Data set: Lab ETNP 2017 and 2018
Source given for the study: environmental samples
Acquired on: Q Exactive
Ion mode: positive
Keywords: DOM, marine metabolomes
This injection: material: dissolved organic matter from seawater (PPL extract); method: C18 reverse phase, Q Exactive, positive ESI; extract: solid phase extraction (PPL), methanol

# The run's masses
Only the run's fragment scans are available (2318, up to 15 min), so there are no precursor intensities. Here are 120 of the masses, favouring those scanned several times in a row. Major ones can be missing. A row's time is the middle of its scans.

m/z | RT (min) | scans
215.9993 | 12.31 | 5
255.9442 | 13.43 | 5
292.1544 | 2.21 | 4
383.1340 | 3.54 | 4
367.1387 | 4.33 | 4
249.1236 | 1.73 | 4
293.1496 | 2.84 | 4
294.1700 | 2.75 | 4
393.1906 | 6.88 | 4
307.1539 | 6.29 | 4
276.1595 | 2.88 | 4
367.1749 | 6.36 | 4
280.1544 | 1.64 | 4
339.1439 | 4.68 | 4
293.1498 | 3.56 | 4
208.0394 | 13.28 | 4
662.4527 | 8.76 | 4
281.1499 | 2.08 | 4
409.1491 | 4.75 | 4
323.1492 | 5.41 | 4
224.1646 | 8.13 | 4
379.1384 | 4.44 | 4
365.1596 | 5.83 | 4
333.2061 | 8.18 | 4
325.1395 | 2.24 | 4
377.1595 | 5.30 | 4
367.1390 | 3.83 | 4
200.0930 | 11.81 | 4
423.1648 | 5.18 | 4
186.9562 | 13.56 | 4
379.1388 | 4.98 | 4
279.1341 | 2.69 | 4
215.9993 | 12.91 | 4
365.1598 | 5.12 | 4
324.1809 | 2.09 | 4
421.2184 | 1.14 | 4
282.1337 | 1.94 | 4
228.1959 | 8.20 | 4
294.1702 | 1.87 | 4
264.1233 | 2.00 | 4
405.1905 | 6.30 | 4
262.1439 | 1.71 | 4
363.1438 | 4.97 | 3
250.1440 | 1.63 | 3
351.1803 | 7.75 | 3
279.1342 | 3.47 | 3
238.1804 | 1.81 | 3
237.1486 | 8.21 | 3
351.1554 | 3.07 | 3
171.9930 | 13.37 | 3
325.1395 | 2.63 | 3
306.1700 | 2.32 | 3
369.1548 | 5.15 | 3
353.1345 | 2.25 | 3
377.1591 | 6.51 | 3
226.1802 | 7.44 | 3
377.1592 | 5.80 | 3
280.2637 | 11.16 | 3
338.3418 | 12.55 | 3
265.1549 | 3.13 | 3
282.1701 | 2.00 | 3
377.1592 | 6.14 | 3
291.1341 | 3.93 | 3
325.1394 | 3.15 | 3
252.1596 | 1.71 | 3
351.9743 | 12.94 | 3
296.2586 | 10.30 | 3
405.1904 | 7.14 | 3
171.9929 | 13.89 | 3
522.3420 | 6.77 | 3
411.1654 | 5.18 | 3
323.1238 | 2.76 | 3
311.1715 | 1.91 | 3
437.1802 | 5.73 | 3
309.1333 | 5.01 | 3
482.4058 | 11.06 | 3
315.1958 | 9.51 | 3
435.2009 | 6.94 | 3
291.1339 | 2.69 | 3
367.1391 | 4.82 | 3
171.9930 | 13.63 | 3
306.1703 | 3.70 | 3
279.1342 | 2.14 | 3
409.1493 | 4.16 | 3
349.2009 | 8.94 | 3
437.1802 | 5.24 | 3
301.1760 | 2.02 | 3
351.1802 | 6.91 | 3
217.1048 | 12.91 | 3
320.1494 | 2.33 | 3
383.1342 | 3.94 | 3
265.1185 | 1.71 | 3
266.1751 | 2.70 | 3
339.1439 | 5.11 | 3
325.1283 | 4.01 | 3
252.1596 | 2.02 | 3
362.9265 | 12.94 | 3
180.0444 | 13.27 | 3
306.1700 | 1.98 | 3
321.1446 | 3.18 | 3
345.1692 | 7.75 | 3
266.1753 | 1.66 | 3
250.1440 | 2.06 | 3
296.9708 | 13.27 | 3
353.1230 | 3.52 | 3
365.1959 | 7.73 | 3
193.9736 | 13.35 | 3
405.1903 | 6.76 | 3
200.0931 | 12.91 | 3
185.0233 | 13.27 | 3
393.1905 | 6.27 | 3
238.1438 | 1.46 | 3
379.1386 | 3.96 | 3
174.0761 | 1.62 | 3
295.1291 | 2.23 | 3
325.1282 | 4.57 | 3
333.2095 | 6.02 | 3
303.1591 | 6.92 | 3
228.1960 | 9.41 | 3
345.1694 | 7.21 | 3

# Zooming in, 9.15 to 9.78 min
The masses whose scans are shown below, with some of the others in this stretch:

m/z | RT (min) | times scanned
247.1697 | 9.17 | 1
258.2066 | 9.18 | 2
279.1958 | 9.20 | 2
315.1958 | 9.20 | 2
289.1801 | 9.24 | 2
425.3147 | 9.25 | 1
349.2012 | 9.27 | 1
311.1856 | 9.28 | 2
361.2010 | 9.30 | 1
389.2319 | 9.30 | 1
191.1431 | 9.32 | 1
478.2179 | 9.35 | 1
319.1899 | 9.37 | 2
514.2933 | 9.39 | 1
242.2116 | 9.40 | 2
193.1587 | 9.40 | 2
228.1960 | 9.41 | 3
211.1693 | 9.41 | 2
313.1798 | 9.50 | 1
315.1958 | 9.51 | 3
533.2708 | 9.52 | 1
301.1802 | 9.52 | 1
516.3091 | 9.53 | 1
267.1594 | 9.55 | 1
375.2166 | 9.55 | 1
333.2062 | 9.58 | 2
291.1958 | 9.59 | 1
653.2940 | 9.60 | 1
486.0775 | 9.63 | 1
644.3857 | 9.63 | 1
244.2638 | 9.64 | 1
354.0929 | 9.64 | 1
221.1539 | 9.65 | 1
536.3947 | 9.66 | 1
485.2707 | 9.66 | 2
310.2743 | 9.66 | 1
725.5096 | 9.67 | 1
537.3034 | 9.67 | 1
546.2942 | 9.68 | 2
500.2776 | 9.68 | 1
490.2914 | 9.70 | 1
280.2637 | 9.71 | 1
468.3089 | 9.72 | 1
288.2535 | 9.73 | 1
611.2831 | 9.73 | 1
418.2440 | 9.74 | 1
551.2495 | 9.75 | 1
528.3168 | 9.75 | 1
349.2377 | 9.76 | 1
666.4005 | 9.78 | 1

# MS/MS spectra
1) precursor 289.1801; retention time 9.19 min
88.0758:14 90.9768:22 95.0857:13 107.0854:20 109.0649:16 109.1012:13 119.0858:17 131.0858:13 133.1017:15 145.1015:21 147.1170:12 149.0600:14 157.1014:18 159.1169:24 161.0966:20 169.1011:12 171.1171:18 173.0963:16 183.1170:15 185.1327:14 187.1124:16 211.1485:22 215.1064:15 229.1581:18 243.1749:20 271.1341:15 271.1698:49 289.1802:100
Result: The ion is C18H25O3+.
Fragment ions:
- 95.0857 = C7H11+
- 107.0854 = C8H11+
- 109.0649 = C7H9O+
- 109.1012 = C8H13+
- 119.0858 = C9H11+
- 131.0858 = C10H11+
- 133.1017 = C10H13+
- 145.1015 = C11H13+
- 147.1170 = C11H15+
- 149.0600 = C9H9O2+
- 157.1014 = C12H13+
- 159.1169 = C12H15+
- 161.0966 = C11H13O+
- 169.1011 = C13H13+
- 171.1171 = C13H15+
- 173.0963 = C12H13O+
- 183.1170 = C14H15+
- 185.1327 = C14H17+
- 187.1124 = C13H15O+
- 211.1485 = C16H19+ (C2H6O3 lost)
- 215.1064 = C14H15O2+ (C4H10O lost)
- 229.1581 = C16H21O+ (C2H4O2 lost)
- 243.1749 = C17H23O+ (CH2O2 lost)
- 271.1698 = C18H23O2+ (H2O lost)
- 289.1802 = C18H25O3+ (precursor)

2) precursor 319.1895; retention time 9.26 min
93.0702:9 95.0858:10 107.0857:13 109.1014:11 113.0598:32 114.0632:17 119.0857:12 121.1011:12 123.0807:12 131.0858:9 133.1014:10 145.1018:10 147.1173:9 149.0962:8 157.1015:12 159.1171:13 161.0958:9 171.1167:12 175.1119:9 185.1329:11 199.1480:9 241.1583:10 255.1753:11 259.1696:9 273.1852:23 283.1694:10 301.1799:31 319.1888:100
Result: The ion is C19H27O4+.
Fragment ions:
- 93.0702 = C7H9+
- 95.0858 = C7H11+
- 107.0857 = C8H11+
- 109.1014 = C8H13+
- 113.0598 = C6H9O2+
- 119.0857 = C9H11+
- 121.1011 = C9H13+
- 123.0807 = C8H11O+
- 131.0858 = C10H11+
- 133.1014 = C10H13+
- 145.1018 = C11H13+
- 147.1173 = C11H15+
- 149.0962 = C10H13O+
- 157.1015 = C12H13+
- 159.1171 = C12H15+
- 161.0958 = C11H13O+
- 171.1167 = C13H15+
- 175.1119 = C12H15O+
- 185.1329 = C14H17+
- 199.1480 = C15H19+
- 241.1583 = C17H21O+ (C2H6O3 lost)
- 255.1753 = C18H23O+ (CH2O2 + H2O lost)
- 259.1696 = C17H23O2+ (C2H4O2 lost)
- 273.1852 = C18H25O2+ (CH2O2 lost)
- 283.1694 = C19H23O2+ (2 H2O lost)
- 301.1799 = C19H25O3+ (H2O lost)
- 319.1888 = C19H27O4+ (precursor)

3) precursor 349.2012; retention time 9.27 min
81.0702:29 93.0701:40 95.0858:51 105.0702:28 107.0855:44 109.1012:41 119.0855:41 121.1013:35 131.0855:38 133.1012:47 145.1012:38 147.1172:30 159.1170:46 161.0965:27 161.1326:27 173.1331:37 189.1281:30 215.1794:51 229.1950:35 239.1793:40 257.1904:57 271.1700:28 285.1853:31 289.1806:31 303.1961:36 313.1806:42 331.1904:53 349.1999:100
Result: The ion is C20H29O5+.
Fragment ions:
- 81.0702 = C6H9+
- 93.0701 = C7H9+
- 95.0858 = C7H11+
- 105.0702 = C8H9+
- 107.0855 = C8H11+
- 109.1012 = C8H13+
- 119.0855 = C9H11+
- 121.1013 = C9H13+
- 131.0855 = C10H11+
- 133.1012 = C10H13+
- 145.1012 = C11H13+
- 147.1172 = C11H15+
- 159.1170 = C12H15+
- 161.0965 = C11H13O+
- 161.1326 = C12H17+
- 173.1331 = C13H17+
- 189.1281 = C13H17O+
- 215.1794 = C16H23+
- 229.1950 = C17H25+
- 239.1793 = C18H23+
- 257.1904 = C18H25O+ (C2H4O4 lost)
- 271.1700 = C18H23O2+ (C2H6O3 lost)
- 285.1853 = C19H25O2+ (CH2O2 + H2O lost)
- 289.1806 = C18H25O3+ (C2H4O2 lost)
- 303.1961 = C19H27O3+ (CH2O2 lost)
- 313.1806 = C20H25O3+ (2 H2O lost)
- 331.1904 = C20H27O4+ (H2O lost)
- 349.1999 = C20H29O5+ (precursor)

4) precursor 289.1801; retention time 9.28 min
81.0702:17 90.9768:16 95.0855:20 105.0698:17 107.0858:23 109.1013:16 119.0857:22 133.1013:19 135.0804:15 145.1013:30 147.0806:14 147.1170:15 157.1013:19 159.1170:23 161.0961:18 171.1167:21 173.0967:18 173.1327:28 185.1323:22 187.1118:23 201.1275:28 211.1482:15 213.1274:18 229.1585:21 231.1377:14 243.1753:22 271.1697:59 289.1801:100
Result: The ion is C18H25O3+.
Fragment ions:
- 81.0702 = C6H9+
- 95.0855 = C7H11+
- 105.0698 = C8H9+
- 107.0858 = C8H11+
- 109.1013 = C8H13+
- 119.0857 = C9H11+
- 133.1013 = C10H13+
- 135.0804 = C9H11O+
- 145.1013 = C11H13+
- 147.0806 = C10H11O+
- 147.1170 = C11H15+
- 157.1013 = C12H13+
- 159.1170 = C12H15+
- 161.0961 = C11H13O+
- 171.1167 = C13H15+
- 173.0967 = C12H13O+
- 173.1327 = C13H17+
- 185.1323 = C14H17+
- 187.1118 = C13H15O+
- 201.1275 = C14H17O+ (C4H8O2 lost)
- 211.1482 = C16H19+ (C2H6O3 lost)
- 213.1274 = C15H17O+ (C3H8O2 lost)
- 229.1585 = C16H21O+ (C2H4O2 lost)
- 231.1377 = C15H19O2+ (C3H6O lost)
- 243.1753 = C17H23O+ (CH2O2 lost)
- 271.1697 = C18H23O2+ (H2O lost)
- 289.1801 = C18H25O3+ (precursor)

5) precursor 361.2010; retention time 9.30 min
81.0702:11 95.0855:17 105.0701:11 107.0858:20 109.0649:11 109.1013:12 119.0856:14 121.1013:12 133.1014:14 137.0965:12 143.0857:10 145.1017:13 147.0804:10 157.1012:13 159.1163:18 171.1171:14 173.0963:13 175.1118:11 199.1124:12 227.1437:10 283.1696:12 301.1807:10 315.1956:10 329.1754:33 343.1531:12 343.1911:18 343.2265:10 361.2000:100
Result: The ion is C21H29O5+.
Fragment ions:
- 81.0702 = C6H9+
- 95.0855 = C7H11+
- 105.0701 = C8H9+
- 107.0858 = C8H11+
- 109.0649 = C7H9O+
- 109.1013 = C8H13+
- 119.0856 = C9H11+
- 121.1013 = C9H13+
- 133.1014 = C10H13+
- 137.0965 = C9H13O+
- 143.0857 = C11H11+
- 145.1017 = C11H13+
- 147.0804 = C10H11O+
- 157.1012 = C12H13+
- 159.1163 = C12H15+
- 171.1171 = C13H15+
- 173.0963 = C12H13O+
- 175.1118 = C12H15O+
- 199.1124 = C14H15O+
- 227.1437 = C16H19O+
- 283.1696 = C19H23O2+ (C2H6O3 lost)
- 301.1807 = C19H25O3+ (C2H4O2 lost)
- 315.1956 = C20H27O3+ (CH2O2 lost)
- 329.1754 = C20H25O4+ (CH4O lost)
- 343.1911 = C21H27O4+ (H2O lost)
- 361.2000 = C21H29O5+ (precursor)

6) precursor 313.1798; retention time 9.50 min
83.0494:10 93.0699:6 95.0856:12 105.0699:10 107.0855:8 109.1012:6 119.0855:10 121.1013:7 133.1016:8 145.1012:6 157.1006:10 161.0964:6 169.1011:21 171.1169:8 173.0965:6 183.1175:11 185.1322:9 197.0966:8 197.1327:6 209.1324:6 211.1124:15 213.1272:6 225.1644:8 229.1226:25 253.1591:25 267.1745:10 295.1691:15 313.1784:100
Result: The ion is C20H25O3+.
Fragment ions:
- 83.0494 = C5H7O+
- 93.0699 = C7H9+
- 95.0856 = C7H11+
- 105.0699 = C8H9+
- 107.0855 = C8H11+
- 109.1012 = C8H13+
- 119.0855 = C9H11+
- 121.1013 = C9H13+
- 133.1016 = C10H13+
- 145.1012 = C11H13+
- 157.1006 = C12H13+
- 161.0964 = C11H13O+
- 169.1011 = C13H13+
- 171.1169 = C13H15+
- 173.0965 = C12H13O+
- 183.1175 = C14H15+
- 185.1322 = C14H17+
- 197.0966 = C14H13O+
- 197.1327 = C15H17+
- 209.1324 = C16H17+
- 211.1124 = C15H15O+
- 213.1272 = C15H17O+
- 225.1644 = C17H21+ (C3H4O3 lost)
- 229.1226 = C15H17O2+ (C5H8O lost)
- 253.1591 = C18H21O+ (C2H4O2 lost)
- 267.1745 = C19H23O+ (CH2O2 lost)
- 295.1691 = C20H23O2+ (H2O lost)
- 313.1784 = C20H25O3+ (precursor)

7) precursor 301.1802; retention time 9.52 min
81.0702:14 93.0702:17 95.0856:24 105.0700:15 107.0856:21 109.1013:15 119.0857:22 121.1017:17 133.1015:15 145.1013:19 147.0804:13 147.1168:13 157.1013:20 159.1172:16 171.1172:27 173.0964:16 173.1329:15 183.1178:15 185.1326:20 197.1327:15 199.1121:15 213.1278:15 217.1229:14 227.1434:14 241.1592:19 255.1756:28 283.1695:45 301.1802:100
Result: The ion is C19H25O3+.
Fragment ions:
- 81.0702 = C6H9+
- 93.0702 = C7H9+
- 95.0856 = C7H11+
- 105.0700 = C8H9+
- 107.0856 = C8H11+
- 109.1013 = C8H13+
- 119.0857 = C9H11+
- 121.1017 = C9H13+
- 133.1015 = C10H13+
- 145.1013 = C11H13+
- 147.0804 = C10H11O+
- 147.1168 = C11H15+
- 157.1013 = C12H13+
- 159.1172 = C12H15+
- 171.1172 = C13H15+
- 173.0964 = C12H13O+
- 173.1329 = C13H17+
- 183.1178 = C14H15+
- 185.1326 = C14H17+
- 197.1327 = C15H17+
- 199.1121 = C14H15O+
- 213.1278 = C15H17O+ (C4H8O2 lost)
- 217.1229 = C14H17O2+ (C5H8O lost)
- 227.1434 = C16H19O+ (C3H6O2 lost)
- 241.1592 = C17H21O+ (C2H4O2 lost)
- 255.1756 = C18H23O+ (CH2O2 lost)
- 283.1695 = C19H23O2+ (H2O lost)
- 301.1802 = C19H25O3+ (precursor)

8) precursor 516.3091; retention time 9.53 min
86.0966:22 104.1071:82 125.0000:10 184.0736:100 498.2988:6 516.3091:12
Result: LPC 18:4, C26H46NO7P, [M+H]+; lysophosphatidylcholine by its class-specific fragments. Double-bond position and branching are not determined.
Fragment ions:
- 86.0966 = C5H12N+
- 104.1071 = C5H14NO+
- 125.0000 = C2H6O4P+
- 184.0736 = C5H15NO4P+
- 498.2988 = C26H45NO6P+ (H2O lost)
- 516.3091 = C26H47NO7P+ (precursor)

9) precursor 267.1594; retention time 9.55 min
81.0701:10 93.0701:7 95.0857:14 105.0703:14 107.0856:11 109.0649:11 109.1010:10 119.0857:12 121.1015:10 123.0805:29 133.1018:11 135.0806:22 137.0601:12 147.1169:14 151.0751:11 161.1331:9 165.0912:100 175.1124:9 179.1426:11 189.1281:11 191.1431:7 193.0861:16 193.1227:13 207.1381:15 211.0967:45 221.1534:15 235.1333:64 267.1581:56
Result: Likely formula C15H22O4 ([M+H]+, ion C15H23O4+).
Fragment ions:
- 81.0701 = C6H9+
- 93.0701 = C7H9+
- 95.0857 = C7H11+
- 105.0703 = C8H9+
- 107.0856 = C8H11+
- 109.0649 = C7H9O+
- 109.1010 = C8H13+
- 119.0857 = C9H11+
- 121.1015 = C9H13+
- 123.0805 = C8H11O+
- 133.1018 = C10H13+
- 135.0806 = C9H11O+
- 137.0601 = C8H9O2+
- 147.1169 = C11H15+
- 151.0751 = C9H11O2+
- 161.1331 = C12H17+
- 165.0912 = C10H13O2+
- 175.1124 = C12H15O+ (C3H8O3 lost)
- 179.1426 = C12H19O+ (C3H4O3 lost)
- 189.1281 = C13H17O+ (C2H6O3 lost)
- 191.1431 = C13H19O+ (C2H4O3 lost)
- 193.0861 = C11H13O3+ (C4H10O lost)
- 193.1227 = C12H17O2+ (C3H6O2 lost)
- 207.1381 = C13H19O2+ (C2H4O2 lost)
- 211.0967 = C11H15O4+ (C4H8 lost)
- 221.1534 = C14H21O2+ (CH2O2 lost)
- 235.1333 = C14H19O3+ (CH4O lost)
- 267.1581 = C15H23O4+ (precursor)

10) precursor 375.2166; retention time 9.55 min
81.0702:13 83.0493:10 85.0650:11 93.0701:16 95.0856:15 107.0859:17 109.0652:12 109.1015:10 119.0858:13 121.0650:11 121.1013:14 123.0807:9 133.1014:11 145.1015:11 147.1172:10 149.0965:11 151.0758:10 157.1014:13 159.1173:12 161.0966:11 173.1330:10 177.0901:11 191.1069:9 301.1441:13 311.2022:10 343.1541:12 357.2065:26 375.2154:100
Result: The ion is C22H31O5+.
Fragment ions:
- 81.0702 = C6H9+
- 83.0493 = C5H7O+
- 85.0650 = C5H9O+
- 93.0701 = C7H9+
- 95.0856 = C7H11+
- 107.0859 = C8H11+
- 109.0652 = C7H9O+
- 109.1015 = C8H13+
- 119.0858 = C9H11+
- 121.0650 = C8H9O+
- 121.1013 = C9H13+
- 123.0807 = C8H11O+
- 133.1014 = C10H13+
- 145.1015 = C11H13+
- 147.1172 = C11H15+
- 149.0965 = C10H13O+
- 151.0758 = C9H11O2+
- 157.1014 = C12H13+
- 159.1173 = C12H15+
- 161.0966 = C11H13O+
- 173.1330 = C13H17+
- 191.1069 = C12H15O2+
- 301.1441 = C18H21O4+ (C4H10O lost)
- 357.2065 = C22H29O4+ (H2O lost)
- 375.2154 = C22H31O5+ (precursor)

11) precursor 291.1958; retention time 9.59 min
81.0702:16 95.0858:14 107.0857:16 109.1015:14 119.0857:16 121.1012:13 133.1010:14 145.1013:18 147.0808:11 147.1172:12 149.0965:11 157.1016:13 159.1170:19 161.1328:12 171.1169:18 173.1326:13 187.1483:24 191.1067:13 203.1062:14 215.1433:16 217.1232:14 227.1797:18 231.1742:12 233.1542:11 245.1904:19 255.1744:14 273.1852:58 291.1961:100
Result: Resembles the [M+H]+ spectrum of parthenolide (C=C1C(=O)OC2C1CCC(C)=CCCC1(C)OC21, m/z 249.1485); the precursor differs by +C3H6. Ion C18H27O3+, neutral C18H26O3. The link is tentative.
Fragment ions:
- 81.0702 = C6H9+
- 95.0858 = C7H11+
- 107.0857 = C8H11+
- 109.1015 = C8H13+
- 119.0857 = C9H11+
- 121.1012 = C9H13+
- 133.1010 = C10H13+
- 145.1013 = C11H13+
- 147.0808 = C10H11O+
- 147.1172 = C11H15+
- 157.1016 = C12H13+
- 159.1170 = C12H15+
- 161.1328 = C12H17+
- 171.1169 = C13H15+
- 173.1326 = C13H17+
- 187.1483 = C14H19+
- 191.1067 = C12H15O2+
- 203.1062 = C13H15O2+ (C5H12O lost)
- 215.1433 = C15H19O+ (C3H8O2 lost)
- 217.1232 = C14H17O2+ (C4H10O lost)
- 227.1797 = C17H23+ (CH2O2 + H2O lost)
- 231.1742 = C16H23O+ (C2H4O2 lost)
- 233.1542 = C15H21O2+ (C3H6O lost)
- 245.1904 = C17H25O+ (CH2O2 lost)
- 255.1744 = C18H23O+ (2 H2O lost)
- 273.1852 = C18H25O2+ (H2O lost)
- 291.1961 = C18H27O3+ (precursor)

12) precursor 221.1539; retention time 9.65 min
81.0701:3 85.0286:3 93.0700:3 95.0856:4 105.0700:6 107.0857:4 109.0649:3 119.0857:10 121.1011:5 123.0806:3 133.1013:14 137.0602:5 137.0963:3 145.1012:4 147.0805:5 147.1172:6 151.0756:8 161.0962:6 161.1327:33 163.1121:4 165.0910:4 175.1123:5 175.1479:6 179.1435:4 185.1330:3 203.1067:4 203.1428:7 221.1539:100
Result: The ion is C14H21O2+.
Fragment ions:
- 81.0701 = C6H9+
- 85.0286 = C4H5O2+
- 93.0700 = C7H9+
- 95.0856 = C7H11+
- 105.0700 = C8H9+
- 107.0857 = C8H11+
- 109.0649 = C7H9O+
- 119.0857 = C9H11+
- 121.1011 = C9H13+
- 123.0806 = C8H11O+ (C6H10O lost)
- 133.1013 = C10H13+ (C4H8O2 lost)
- 137.0602 = C8H9O2+ (C6H12 lost)
- 137.0963 = C9H13O+ (C5H8O lost)
- 145.1012 = C11H13+ (C3H8O2 lost)
- 147.0805 = C10H11O+ (C4H10O lost)
- 147.1172 = C11H15+ (C3H6O2 lost)
- 151.0756 = C9H11O2+ (C5H10 lost)
- 161.0962 = C11H13O+ (C3H8O lost)
- 161.1327 = C12H17+ (C2H4O2 lost)
- 163.1121 = C11H15O+ (C3H6O lost)
- 165.0910 = C10H13O2+ (C4H8 lost)
- 175.1123 = C12H15O+ (C2H6O lost)
- 175.1479 = C13H19+ (CH2O2 lost)
- 179.1435 = C12H19O+ (C2H2O lost)
- 185.1330 = C14H17+ (2 H2O lost)
- 203.1428 = C14H19O+ (H2O lost)
- 221.1539 = C14H21O2+ (precursor)

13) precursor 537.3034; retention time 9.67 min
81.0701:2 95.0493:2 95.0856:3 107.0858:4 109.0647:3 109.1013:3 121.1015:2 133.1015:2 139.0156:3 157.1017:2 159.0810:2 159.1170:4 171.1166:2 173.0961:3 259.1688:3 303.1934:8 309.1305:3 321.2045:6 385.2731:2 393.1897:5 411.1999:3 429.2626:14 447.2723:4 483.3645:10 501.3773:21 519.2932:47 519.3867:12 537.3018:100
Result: Likely formula C27H46O9 ([M+Na]+, ion C27H46NaO9+).
Fragment ions:
- 81.0701 = C6H9+
- 95.0493 = C6H7O+
- 95.0856 = C7H11+
- 107.0858 = C8H11+
- 109.0647 = C7H9O+
- 109.1013 = C8H13+
- 121.1015 = C9H13+
- 133.1015 = C10H13+
- 157.1017 = C12H13+
- 159.0810 = C11H11O+
- 159.1170 = C12H15+
- 171.1166 = C13H15+
- 173.0961 = C12H13O+
- 259.1688 = C17H23O2+
- 303.1934 = C17H28NaO3+
- 309.1305 = C14H22NaO6+
- 321.2045 = C17H30NaO4+
- 385.2731 = C25H37O3+
- 393.1897 = C19H30NaO7+
- 411.1999 = C19H32NaO8+
- 447.2723 = C24H40NaO6+ (C3H6O3 lost)
- 519.2932 = C27H44NaO8+ (H2O lost)
- 537.3018 = C27H46NaO9+ (precursor)

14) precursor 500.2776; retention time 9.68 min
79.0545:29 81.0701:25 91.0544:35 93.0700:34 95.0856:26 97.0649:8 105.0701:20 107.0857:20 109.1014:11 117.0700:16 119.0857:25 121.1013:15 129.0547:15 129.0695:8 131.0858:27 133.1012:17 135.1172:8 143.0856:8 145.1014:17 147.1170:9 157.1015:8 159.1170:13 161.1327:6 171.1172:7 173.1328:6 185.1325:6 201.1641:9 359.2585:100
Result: [M+H]+ of LPE 20:5, C25H42NO7P (rule-based lipid annotation). The chain is known only by its carbons and double bonds.
Fragment ions:
- 79.0545 = C6H7+
- 81.0701 = C6H9+
- 91.0544 = C7H7+
- 93.0700 = C7H9+
- 95.0856 = C7H11+
- 97.0649 = C6H9O+
- 105.0701 = C8H9+
- 107.0857 = C8H11+
- 109.1014 = C8H13+
- 117.0700 = C9H9+
- 119.0857 = C9H11+
- 121.1013 = C9H13+
- 129.0547 = C6H9O3+
- 129.0695 = C10H9+
- 131.0858 = C10H11+
- 133.1012 = C10H13+
- 135.1172 = C10H15+
- 143.0856 = C11H11+
- 145.1014 = C11H13+
- 147.1170 = C11H15+
- 157.1015 = C12H13+
- 159.1170 = C12H15+
- 161.1327 = C12H17+
- 171.1172 = C13H15+
- 173.1328 = C13H17+
- 185.1325 = C14H17+
- 201.1641 = C15H21+
- 359.2585 = C23H35O3+

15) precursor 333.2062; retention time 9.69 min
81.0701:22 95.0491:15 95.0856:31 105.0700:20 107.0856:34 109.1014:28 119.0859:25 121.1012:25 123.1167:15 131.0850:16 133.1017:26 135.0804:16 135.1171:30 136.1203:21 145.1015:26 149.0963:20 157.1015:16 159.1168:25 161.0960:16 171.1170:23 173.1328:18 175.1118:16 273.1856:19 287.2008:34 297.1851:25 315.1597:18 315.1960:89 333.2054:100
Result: The ion is C20H29O4+.
Fragment ions:
- 81.0701 = C6H9+
- 95.0491 = C6H7O+
- 95.0856 = C7H11+
- 105.0700 = C8H9+
- 107.0856 = C8H11+
- 109.1014 = C8H13+
- 119.0859 = C9H11+
- 121.1012 = C9H13+
- 123.1167 = C9H15+
- 131.0850 = C10H11+
- 133.1017 = C10H13+
- 135.0804 = C9H11O+
- 135.1171 = C10H15+
- 145.1015 = C11H13+
- 149.0963 = C10H13O+
- 157.1015 = C12H13+
- 159.1168 = C12H15+
- 161.0960 = C11H13O+
- 171.1170 = C13H15+
- 173.1328 = C13H17+
- 175.1118 = C12H15O+
- 273.1856 = C18H25O2+ (C2H4O2 lost)
- 287.2008 = C19H27O2+ (CH2O2 lost)
- 297.1851 = C20H25O2+ (2 H2O lost)
- 315.1960 = C20H27O3+ (H2O lost)
- 333.2054 = C20H29O4+ (precursor)

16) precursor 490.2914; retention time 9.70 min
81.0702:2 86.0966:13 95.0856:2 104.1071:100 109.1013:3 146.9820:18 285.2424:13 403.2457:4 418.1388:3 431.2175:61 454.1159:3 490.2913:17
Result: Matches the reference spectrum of LPC 14:0: C22H46NO7P, ion [M+Na]+. Belongs to lysophosphatidylcholine.
Fragment ions:
- 86.0966 = C5H12N+
- 104.1071 = C5H14NO+
- 146.9820 = C2H5NaO4P+
- 285.2424 = C17H33O3+
- 431.2175 = C19H37NaO7P+ (C3H9N lost)
- 490.2913 = C22H46NNaO7P+ (precursor)

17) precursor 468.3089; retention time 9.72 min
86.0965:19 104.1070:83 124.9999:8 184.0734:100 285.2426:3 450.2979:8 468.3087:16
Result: Appears at about the same time as scan 16, and the two masses fit one molecule, C22H46NO7P, as [M+Na]+ there and [M+H]+ here. LPC 14:0, C22H46NO7P, [M+H]+; lysophosphatidylcholine by its class-specific fragments. Branching and the place of the chain on the backbone are not determined.
Fragment ions:
- 86.0965 = C5H12N+
- 104.1070 = C5H14NO+
- 124.9999 = C2H6O4P+
- 184.0734 = C5H15NO4P+
- 450.2979 = C22H45NO6P+ (H2O lost)
- 468.3087 = C22H47NO7P+ (precursor)

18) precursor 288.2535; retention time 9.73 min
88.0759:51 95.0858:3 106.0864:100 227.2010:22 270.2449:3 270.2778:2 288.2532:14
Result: [M+H]+, C16H33NO3, N(CCO)(CCO)C(=O)CCCCCCCCCCC, Lauryl diethanolamide [level 2] Chain isomers are possible. Compound class: Lipids and lipid-like molecules > Fatty Acyls.
Fragment ions:
- 88.0759 = C4H10NO+
- 95.0858 = C7H11+
- 106.0864 = C4H12NO2+
- 227.2010 = C14H27O2+ (C2H7NO lost)
- 288.2532 = C16H34NO3+ (precursor)

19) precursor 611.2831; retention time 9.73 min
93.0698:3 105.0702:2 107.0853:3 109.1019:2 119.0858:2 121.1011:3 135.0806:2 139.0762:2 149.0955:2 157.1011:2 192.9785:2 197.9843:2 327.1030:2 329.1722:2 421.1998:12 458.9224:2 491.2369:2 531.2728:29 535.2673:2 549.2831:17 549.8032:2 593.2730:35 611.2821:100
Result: Likely formula C32H44O10 ([M+Na]+, ion C32H44NaO10+). Likely class: Macrolides and analogues.
Fragment ions:
- 93.0698 = C7H9+
- 105.0702 = C8H9+
- 107.0853 = C8H11+
- 109.1019 = C8H13+
- 119.0858 = C9H11+
- 121.1011 = C9H13+
- 135.0806 = C9H11O+
- 139.0762 = C8H11O2+
- 149.0955 = C10H13O+
- 157.1011 = C12H13+
- 327.1030 = C22H15O3+
- 329.1722 = C18H26NaO4+
- 531.2728 = C31H40NaO6+ (CH4O4 lost)
- 535.2673 = C30H40NaO7+ (C2H4O3 lost)
- 549.2831 = C31H42NaO7+ (CH2O3 lost)
- 593.2730 = C32H42NaO9+ (H2O lost)
- 611.2821 = C32H44NaO10+ (precursor)

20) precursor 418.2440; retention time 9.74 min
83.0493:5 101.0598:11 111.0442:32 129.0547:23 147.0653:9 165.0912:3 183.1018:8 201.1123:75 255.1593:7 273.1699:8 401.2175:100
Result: The ion is C20H36NO8+. Likely class: Carboxylic acids and derivatives.
Fragment ions:
- 83.0493 = C5H7O+
- 101.0598 = C5H9O2+
- 111.0442 = C6H7O2+
- 129.0547 = C6H9O3+
- 147.0653 = C6H11O4+
- 183.1018 = C10H15O3+
- 201.1123 = C10H17O4+
- 255.1593 = C14H23O4+
- 273.1699 = C14H25O5+
- 401.2175 = C20H33O8+ (NH3 lost)

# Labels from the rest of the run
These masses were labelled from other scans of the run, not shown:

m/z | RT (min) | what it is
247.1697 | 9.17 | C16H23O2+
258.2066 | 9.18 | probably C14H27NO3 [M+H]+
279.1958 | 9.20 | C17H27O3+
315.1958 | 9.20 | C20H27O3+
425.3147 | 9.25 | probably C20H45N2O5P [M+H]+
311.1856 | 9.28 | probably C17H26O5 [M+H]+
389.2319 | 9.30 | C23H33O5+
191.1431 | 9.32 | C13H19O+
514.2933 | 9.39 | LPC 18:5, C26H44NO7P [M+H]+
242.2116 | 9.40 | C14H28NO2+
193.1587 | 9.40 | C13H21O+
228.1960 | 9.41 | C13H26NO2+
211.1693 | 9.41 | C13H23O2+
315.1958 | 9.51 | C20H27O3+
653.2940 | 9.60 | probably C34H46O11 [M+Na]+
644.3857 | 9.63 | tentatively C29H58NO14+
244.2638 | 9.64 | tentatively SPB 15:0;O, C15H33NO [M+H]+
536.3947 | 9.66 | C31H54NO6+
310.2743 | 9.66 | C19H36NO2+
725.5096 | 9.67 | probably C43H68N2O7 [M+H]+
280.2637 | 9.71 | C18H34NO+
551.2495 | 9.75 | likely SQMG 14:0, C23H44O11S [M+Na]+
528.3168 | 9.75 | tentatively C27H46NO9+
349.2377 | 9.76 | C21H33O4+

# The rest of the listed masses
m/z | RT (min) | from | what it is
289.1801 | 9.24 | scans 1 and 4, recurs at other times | C18H25O3+ (perhaps background, or a peak's tail)
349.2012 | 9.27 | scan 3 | C20H29O5+
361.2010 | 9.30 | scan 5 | C21H29O5+
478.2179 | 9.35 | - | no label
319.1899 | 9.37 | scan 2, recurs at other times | C19H27O4+ (perhaps background, or a peak's tail)
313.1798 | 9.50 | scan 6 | C20H25O3+
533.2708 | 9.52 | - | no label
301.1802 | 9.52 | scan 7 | C19H25O3+
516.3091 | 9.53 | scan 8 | LPC 18:4, C26H46NO7P [M+H]+
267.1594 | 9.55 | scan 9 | probably C15H22O4 [M+H]+
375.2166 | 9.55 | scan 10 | C22H31O5+
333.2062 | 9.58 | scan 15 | C20H29O4+
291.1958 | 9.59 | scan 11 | probably C18H26O3 [M+H]+
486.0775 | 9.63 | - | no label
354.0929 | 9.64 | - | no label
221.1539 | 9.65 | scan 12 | C14H21O2+
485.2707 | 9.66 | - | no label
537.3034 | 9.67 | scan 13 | probably C27H46O9 [M+Na]+
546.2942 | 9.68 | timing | probably [M+NH4]+ of the molecule that gives 551.2495 (likely SQMG 14:0)
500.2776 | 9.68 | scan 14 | LPE 20:5, C25H42NO7P [M+H]+
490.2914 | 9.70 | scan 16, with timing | probably [M+Na]+ of the molecule that gives 468.3089 (LPC 14:0)
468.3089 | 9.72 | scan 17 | LPC 14:0, C22H46NO7P [M+H]+
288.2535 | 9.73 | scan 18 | putatively Lauryl diethanolamide or an isomer, C16H33NO3 [M+H]+, usually a lab contaminant
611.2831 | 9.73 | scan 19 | probably C32H44O10 [M+Na]+
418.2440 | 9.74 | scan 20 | C20H36NO8+
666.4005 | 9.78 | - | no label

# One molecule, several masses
- At 9.72 min, 2 masses probably come from one molecule, LPC 14:0 (C22H46NO7P): 468.3089 [M+H]+ and 490.2914 [M+Na]+.
- At 9.75 min, 2 masses probably come from one molecule, likely SQMG 14:0 (C23H44O11S): 551.2495 [M+Na]+ and 546.2942 [M+NH4]+.